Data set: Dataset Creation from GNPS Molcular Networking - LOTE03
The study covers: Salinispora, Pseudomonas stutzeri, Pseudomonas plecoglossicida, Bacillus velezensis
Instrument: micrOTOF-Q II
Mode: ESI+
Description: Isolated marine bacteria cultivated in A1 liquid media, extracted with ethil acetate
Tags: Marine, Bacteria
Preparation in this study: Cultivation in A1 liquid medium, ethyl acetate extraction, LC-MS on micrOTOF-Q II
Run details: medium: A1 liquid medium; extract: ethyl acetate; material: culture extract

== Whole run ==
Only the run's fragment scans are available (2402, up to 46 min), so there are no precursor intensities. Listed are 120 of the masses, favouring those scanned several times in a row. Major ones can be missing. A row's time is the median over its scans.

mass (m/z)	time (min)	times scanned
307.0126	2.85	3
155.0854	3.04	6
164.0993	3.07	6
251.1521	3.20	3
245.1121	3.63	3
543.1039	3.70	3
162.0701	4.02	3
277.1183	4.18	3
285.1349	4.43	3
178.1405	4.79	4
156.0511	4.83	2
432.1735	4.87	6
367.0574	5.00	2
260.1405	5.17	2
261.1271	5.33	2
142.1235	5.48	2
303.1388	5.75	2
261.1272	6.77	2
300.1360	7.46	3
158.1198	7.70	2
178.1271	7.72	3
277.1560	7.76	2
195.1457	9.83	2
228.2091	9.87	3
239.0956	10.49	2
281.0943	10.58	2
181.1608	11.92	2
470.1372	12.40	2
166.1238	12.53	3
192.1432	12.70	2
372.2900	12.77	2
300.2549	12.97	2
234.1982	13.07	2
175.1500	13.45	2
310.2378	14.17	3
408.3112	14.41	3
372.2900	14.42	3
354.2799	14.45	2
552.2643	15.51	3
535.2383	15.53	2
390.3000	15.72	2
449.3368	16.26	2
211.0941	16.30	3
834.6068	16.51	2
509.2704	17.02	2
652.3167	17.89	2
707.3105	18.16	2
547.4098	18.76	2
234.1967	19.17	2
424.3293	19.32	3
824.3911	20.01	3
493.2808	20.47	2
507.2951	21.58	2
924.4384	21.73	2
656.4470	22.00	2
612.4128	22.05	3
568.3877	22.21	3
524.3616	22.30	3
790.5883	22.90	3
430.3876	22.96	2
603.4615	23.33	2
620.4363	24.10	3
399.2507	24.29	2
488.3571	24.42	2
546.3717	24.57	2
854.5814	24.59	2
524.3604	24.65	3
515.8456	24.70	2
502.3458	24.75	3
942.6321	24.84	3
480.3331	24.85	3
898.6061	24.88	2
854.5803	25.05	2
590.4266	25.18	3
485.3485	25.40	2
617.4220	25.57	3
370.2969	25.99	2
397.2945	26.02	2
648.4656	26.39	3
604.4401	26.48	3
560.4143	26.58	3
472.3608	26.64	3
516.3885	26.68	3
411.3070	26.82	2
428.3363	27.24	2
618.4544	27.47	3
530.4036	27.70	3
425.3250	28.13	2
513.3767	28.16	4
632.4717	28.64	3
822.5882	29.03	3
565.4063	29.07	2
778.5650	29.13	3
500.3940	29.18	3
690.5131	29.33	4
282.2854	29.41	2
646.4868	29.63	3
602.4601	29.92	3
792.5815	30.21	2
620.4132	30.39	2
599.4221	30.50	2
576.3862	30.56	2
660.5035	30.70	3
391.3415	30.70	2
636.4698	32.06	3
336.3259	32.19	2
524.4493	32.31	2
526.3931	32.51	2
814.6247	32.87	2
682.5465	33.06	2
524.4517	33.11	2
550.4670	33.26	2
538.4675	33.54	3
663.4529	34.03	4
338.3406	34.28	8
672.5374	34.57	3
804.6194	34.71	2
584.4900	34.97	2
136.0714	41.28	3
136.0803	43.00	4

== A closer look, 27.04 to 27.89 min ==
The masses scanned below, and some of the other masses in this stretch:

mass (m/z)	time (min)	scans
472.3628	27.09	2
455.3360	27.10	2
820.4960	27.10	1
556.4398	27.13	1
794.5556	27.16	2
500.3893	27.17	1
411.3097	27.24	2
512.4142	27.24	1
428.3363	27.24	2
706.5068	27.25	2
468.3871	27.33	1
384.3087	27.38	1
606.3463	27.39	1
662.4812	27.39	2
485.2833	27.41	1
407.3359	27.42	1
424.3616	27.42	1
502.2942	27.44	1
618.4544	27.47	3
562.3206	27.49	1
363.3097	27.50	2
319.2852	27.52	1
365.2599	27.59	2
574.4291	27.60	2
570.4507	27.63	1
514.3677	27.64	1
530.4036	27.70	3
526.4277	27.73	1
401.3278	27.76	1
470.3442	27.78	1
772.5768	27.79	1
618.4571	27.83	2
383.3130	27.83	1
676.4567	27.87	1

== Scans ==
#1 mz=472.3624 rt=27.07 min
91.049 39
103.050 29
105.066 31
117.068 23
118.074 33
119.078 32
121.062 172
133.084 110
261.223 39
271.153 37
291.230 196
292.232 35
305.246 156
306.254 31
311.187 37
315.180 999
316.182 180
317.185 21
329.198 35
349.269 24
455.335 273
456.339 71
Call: C26H50NO6+; most likely C26H46O6 as [M+NH4]+. No structure assigned.
Fragment ions:
- 455.335 = C26H47O6+ (loss of NH3)
- 315.180 = C16H27O6+

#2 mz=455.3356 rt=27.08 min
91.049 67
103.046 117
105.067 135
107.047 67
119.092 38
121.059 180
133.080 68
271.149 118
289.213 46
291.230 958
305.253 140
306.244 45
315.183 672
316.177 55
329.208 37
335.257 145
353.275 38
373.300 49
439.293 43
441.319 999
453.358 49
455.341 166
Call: Elutes with scan 1, and the two masses fit one molecule, C26H46O6, as [M+NH4]+ there and [M+H]+ here. So this ion is probably C26H47O6+.
Fragment ions:
- 455.341 = C26H47O6+ (precursor)
- 441.319 = C25H45O6+ (loss of CH2)
- 373.300 = C21H41O5+ (loss of C5H6O)
- 335.257 = C21H35O3+
- 315.183 = C16H27O6+
- 291.230 = C19H31O2+
- 107.047 = C7H7O+

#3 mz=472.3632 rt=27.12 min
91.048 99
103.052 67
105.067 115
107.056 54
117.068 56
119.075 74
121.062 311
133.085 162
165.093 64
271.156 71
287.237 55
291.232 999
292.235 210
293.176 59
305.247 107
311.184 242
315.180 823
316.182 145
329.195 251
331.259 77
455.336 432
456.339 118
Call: C26H50NO6+; most likely C26H46O6 as [M+NH4]+. No structure assigned. Much of the strong signal is not assigned to this ion.

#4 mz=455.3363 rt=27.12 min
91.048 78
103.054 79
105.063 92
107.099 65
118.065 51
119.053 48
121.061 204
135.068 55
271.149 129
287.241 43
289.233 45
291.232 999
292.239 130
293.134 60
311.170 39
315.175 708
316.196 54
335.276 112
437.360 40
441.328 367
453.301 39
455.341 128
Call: Appears at about the same time as scan 1, and together they fit one molecule, C26H46O6, as [M+NH4]+ there and [M+H]+ here. The ion is then C26H47O6+.

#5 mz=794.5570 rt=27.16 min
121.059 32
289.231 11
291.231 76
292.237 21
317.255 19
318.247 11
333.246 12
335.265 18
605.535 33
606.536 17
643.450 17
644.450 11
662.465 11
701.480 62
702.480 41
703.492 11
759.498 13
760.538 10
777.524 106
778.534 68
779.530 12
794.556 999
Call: Precursor loses NH3 to 777.524, C3H9NO2 to 703.492.

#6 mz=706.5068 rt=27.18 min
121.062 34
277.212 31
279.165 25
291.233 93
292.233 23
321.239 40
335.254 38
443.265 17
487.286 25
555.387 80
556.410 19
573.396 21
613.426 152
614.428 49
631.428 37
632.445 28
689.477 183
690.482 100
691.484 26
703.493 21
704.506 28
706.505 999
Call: Precursor loses NH3 to 689.477. Ranked ion formulas (unconfirmed): C39H68N3O8+, score 0.10.

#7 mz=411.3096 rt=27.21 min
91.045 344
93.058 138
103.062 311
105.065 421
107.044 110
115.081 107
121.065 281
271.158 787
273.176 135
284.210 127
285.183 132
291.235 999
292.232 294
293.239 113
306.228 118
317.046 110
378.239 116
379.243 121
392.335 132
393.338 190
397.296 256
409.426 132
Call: Best ion formula, uncertain: C24H43O5+. This ion alone may not settle the call.

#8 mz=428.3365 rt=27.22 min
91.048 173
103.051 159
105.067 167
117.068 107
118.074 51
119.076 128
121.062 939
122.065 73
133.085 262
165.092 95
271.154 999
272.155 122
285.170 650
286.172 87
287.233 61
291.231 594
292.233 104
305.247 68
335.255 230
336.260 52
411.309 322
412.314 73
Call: C24H46NO5+; most likely C24H42O5 as [M+NH4]+. No structure assigned. Much of the strong signal is not assigned to this ion.

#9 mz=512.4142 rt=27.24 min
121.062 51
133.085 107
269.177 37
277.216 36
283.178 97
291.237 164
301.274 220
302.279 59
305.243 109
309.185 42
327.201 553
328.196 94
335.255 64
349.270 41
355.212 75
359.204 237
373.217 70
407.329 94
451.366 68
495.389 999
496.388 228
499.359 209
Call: Composition C26H58NO8+; not identified further.
Fragment ions:
- 496.388 = C25H54NO8+ (loss of CH4)
- 495.389 = C26H55O8+ (loss of NH3)
- 451.366 = C24H51O7+ (loss of C2H7NO)
- 328.196 = C13H30NO8+
- 327.201 = C14H31O8+
- 283.178 = C12H27O7+
- 133.085 = C6H13O3+

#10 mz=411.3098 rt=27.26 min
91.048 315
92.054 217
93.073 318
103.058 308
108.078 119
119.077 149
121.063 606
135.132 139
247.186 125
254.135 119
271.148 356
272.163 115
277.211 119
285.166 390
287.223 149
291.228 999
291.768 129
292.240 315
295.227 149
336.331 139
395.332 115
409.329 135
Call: Appears at about the same time as scan 8, and together they fit one molecule, C24H42O5, as [M+NH4]+ there and [M+H]+ here. That would make the ion C24H43O5+.

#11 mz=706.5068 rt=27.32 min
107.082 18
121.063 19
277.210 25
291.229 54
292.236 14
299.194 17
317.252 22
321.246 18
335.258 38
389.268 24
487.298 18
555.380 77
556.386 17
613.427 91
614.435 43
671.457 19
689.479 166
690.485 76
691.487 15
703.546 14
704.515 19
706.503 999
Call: Best ion formula, uncertain: C37H72NO11+.
Fragment ions:
- 706.503 = C37H72NO11+ (precursor)
- 689.479 = C37H69O11+ (loss of NH3)
- 613.427 = C34H61O9+
- 555.380 = C27H55O11+
- 335.258 = C21H35O3+
- 317.252 = C21H33O2+
- 291.229 = C19H31O2+
- 121.063 = C8H9O+

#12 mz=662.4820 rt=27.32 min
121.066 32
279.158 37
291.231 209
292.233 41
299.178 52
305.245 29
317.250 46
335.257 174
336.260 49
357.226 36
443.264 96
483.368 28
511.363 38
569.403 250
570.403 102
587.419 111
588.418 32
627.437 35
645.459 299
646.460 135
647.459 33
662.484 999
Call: Best ion formula, uncertain: C35H68NO10+.
Fragment ions:
- 662.484 = C35H68NO10+ (precursor)
- 645.459 = C35H65O10+ (loss of NH3)
- 588.418 = C31H58NO9+ (loss of C4H10O)
- 587.419 = C32H59O9+ (loss of C3H9NO)
- 569.403 = C32H57O8+
- 483.368 = C28H51O6+
- 335.257 = C21H35O3+
- 317.250 = C21H33O2+
- 305.245 = C20H33O2+
- 299.178 = C23H23+
- 291.231 = C19H31O2+
- 279.158 = C16H23O4+
- 121.066 = C8H9O+

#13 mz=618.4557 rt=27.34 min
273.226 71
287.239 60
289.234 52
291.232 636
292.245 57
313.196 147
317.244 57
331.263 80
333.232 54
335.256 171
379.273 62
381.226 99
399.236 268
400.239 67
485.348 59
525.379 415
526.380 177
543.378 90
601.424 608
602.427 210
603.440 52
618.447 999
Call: Precursor loses NH3 to 601.424. Ranked ion formulas (unconfirmed): C40H60NO4+, score 0.32.

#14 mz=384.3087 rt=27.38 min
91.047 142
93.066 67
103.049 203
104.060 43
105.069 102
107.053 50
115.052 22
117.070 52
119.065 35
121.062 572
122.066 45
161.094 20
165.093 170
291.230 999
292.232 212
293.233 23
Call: C22H42NO4+; most likely C22H38O4 as [M+NH4]+. No structure assigned.
Structure candidates for C22H38O4 [M+NH4]+, most likely first:
- 1-[2-[2-(2-methoxyethoxy)ethoxy]ethoxy]-4-nonylbenzene, CCCCCCCCCc1ccc(OCCOCCOCCOC)cc1 (46%)
- none of these (54%)
Fragment ions:
- 291.230 = C19H31O2+
- 165.093 = C10H13O2+
- 117.070 = C9H9+
- 105.069 = C8H9+

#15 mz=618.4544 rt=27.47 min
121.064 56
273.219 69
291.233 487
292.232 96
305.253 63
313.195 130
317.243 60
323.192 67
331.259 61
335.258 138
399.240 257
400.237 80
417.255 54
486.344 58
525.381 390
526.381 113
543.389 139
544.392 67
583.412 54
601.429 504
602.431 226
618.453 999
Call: Best ion formula, uncertain: C33H64NO9+.
Fragment ions:
- 618.453 = C33H64NO9+ (precursor)
- 601.429 = C33H61O9+ (loss of NH3)
- 543.389 = C30H55O8+ (loss of C3H9NO)
- 525.381 = C30H53O7+
- 486.344 = C26H48NO7+
- 335.258 = C21H35O3+
- 313.195 = C24H25+
- 291.233 = C19H31O2+
- 273.219 = C19H29O+
- 121.064 = C8H9O+

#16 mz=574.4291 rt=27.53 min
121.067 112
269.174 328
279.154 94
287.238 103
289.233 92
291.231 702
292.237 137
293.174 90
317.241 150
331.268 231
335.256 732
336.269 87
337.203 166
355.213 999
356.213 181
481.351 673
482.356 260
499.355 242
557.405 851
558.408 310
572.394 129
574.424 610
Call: Precursor loses NH3 to 557.405. Ranked ion formulas (unconfirmed): C30H60N3O5S+, score 0.09.

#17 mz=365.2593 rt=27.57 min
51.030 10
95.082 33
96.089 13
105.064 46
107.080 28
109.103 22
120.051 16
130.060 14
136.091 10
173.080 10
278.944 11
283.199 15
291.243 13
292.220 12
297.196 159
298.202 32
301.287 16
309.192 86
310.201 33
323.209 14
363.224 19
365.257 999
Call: Precursor loses C5H8 to 297.196. Low-mass fragments fit 107.080 C3H11N2O2+, 105.064 C3H9N2O2+.

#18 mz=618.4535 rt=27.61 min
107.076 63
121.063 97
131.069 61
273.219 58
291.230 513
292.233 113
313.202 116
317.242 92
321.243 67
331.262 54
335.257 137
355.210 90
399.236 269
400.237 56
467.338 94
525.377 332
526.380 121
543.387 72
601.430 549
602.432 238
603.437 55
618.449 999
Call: Precursor loses NH3 to 601.430. Ranked ion formulas (unconfirmed): C32H64N3O6S+, score 0.12.

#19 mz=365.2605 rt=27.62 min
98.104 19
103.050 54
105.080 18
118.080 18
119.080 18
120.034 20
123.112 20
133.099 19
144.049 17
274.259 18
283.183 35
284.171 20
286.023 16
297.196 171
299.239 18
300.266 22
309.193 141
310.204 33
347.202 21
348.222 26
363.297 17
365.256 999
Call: Precursor loses C5H8 to 297.196. Low-mass fragments fit 119.080 C4H11N2O2+.

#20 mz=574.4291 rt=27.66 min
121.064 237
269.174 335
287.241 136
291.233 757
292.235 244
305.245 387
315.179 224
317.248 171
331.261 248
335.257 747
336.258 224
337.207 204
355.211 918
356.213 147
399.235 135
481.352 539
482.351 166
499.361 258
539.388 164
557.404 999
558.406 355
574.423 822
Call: Precursor loses NH3 to 557.404, H2O + NH3 to 539.388. Ranked ion formulas (unconfirmed): C30H60N3O5S+, score 0.10.

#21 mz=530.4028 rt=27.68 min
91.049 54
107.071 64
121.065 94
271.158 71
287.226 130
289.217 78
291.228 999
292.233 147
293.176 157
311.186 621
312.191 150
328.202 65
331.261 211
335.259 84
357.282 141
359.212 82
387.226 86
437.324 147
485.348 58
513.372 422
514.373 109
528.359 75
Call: Best ion formula, uncertain: C29H56NO7+. This scan alone may not settle the call. Much of the strong signal is not assigned to this ion.

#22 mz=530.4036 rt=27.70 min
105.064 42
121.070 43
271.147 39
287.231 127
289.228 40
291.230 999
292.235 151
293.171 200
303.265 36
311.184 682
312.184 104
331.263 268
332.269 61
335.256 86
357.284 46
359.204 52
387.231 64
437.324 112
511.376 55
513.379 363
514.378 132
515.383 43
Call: Best ion formula, uncertain: C29H56NO7+. This scan alone may not settle the call.
Fragment ions:
- 514.378 = C28H52NO7+ (loss of CH4)
- 513.379 = C29H53O7+ (loss of NH3)
- 437.324 = C26H45O5+
- 359.204 = C18H31O7+
- 291.230 = C19H31O2+

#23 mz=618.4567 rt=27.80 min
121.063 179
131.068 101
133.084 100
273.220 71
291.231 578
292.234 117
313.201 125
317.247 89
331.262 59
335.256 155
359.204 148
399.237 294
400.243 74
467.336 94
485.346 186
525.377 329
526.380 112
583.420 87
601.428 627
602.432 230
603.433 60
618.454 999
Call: Best ion formula, uncertain: C33H64NO9+.
Fragment ions:
- 618.454 = C33H64NO9+ (precursor)
- 601.428 = C33H61O9+ (loss of NH3)
- 583.420 = C33H59O8+ (loss of H2O + NH3)
- 525.377 = C30H53O7+
- 485.346 = C27H49O7+
- 359.204 = C18H31O7+
- 335.256 = C21H35O3+
- 331.262 = C22H35O2+
- 317.247 = C21H33O2+
- 313.201 = C17H29O5+
- 291.231 = C19H31O2+
- 273.220 = C19H29O+
- 121.063 = C8H9O+

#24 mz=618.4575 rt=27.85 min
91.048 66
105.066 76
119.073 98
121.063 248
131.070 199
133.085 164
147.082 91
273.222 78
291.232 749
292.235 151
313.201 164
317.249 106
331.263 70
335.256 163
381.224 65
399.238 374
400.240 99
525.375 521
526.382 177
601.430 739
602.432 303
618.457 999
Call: Best ion formula, uncertain: C33H64NO9+.
Fragment ions:
- 618.457 = C33H64NO9+ (precursor)
- 601.430 = C33H61O9+ (loss of NH3)
- 525.375 = C30H53O7+
- 335.256 = C21H35O3+
- 331.263 = C22H35O2+
- 317.249 = C21H33O2+
- 313.201 = C17H29O5+
- 291.232 = C19H31O2+
- 273.222 = C19H29O+
- 147.082 = C10H11O+
- 131.070 = C6H11O3+
- 121.063 = C8H9O+

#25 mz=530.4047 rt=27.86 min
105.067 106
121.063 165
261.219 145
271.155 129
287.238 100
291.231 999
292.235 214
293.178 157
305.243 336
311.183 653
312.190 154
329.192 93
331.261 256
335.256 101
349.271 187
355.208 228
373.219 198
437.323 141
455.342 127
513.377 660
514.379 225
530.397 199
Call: Best ion formula, uncertain: C29H56NO7+.
Fragment ions:
- 513.377 = C29H53O7+ (loss of NH3)
- 455.342 = C26H47O6+ (loss of C3H9NO)
- 437.323 = C26H45O5+
- 373.219 = C19H33O7+
- 291.231 = C19H31O2+
- 287.238 = C20H31O+
- 271.155 = C14H23O5+
- 261.219 = C18H29O+

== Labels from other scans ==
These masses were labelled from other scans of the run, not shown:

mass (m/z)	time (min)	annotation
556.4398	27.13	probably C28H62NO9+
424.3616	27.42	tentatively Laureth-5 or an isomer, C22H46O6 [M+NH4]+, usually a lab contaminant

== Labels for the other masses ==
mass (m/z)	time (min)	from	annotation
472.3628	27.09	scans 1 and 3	probably C26H46O6 [M+NH4]+, in a PEG-type series, so probably a contaminant
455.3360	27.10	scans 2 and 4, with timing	probably [M+H]+ of the molecule that gives 472.3628 (C26H46O6), in a PEG-type series, so probably a contaminant
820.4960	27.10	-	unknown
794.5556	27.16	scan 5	unknown
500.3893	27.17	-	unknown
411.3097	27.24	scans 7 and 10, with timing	probably [M+H]+ of the molecule that gives 428.3363 (C24H42O5), in a PEG-type series, so probably a contaminant
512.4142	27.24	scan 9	C26H58NO8+, in a PEG-type series, so probably a contaminant
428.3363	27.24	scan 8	probably C24H42O5 [M+NH4]+ (the spectrum may be mixed), in a PEG-type series, so probably a contaminant
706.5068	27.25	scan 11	tentatively C37H72NO11+, in a PEG-type series, so probably a contaminant
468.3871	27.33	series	likely a PEG-type polymer or detergent, in a series with steps of C2H4O
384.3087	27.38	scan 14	probably C22H38O4 [M+NH4]+, in a PEG-type series, so probably a contaminant
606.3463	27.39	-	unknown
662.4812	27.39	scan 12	tentatively C35H68NO10+, in a PEG-type series, so probably a contaminant
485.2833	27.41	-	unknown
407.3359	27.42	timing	probably [M+H]+ of the molecule that gives 424.3616 (tentatively Laureth-5 or an isomer), usually a lab contaminant
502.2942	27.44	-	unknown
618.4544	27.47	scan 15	tentatively C33H64NO9+, in a PEG-type series, so probably a contaminant
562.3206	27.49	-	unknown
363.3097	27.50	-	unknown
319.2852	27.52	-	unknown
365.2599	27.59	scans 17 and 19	unknown
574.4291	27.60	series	likely a PEG-type polymer or detergent, in a series with steps of C2H4O
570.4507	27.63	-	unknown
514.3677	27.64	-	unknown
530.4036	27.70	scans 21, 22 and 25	tentatively C29H56NO7+ (the spectrum may be mixed), in a PEG-type series, so probably a contaminant
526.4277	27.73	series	likely a PEG-type polymer or detergent, in a series with steps of C2H4O
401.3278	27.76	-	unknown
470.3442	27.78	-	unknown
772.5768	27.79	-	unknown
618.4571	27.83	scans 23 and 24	tentatively C33H64NO9+, in a PEG-type series, so probably a contaminant
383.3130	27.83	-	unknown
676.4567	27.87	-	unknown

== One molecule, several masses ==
- At 27.09 min, 2 masses probably come from one molecule, C26H46O6, in a PEG-type series, so probably a contaminant: 472.3628 [M+NH4]+ and 455.3360 [M+H]+.
- At 27.24 min, 2 masses probably come from one molecule, C24H42O5, in a PEG-type series, so probably a contaminant: 428.3363 [M+NH4]+ and 411.3097 [M+H]+.
- At 27.42 min, 2 masses probably come from one molecule, tentatively Laureth-5 or an isomer (C22H46O6), usually a lab contaminant: 424.3616 [M+NH4]+ and 407.3359 [M+H]+.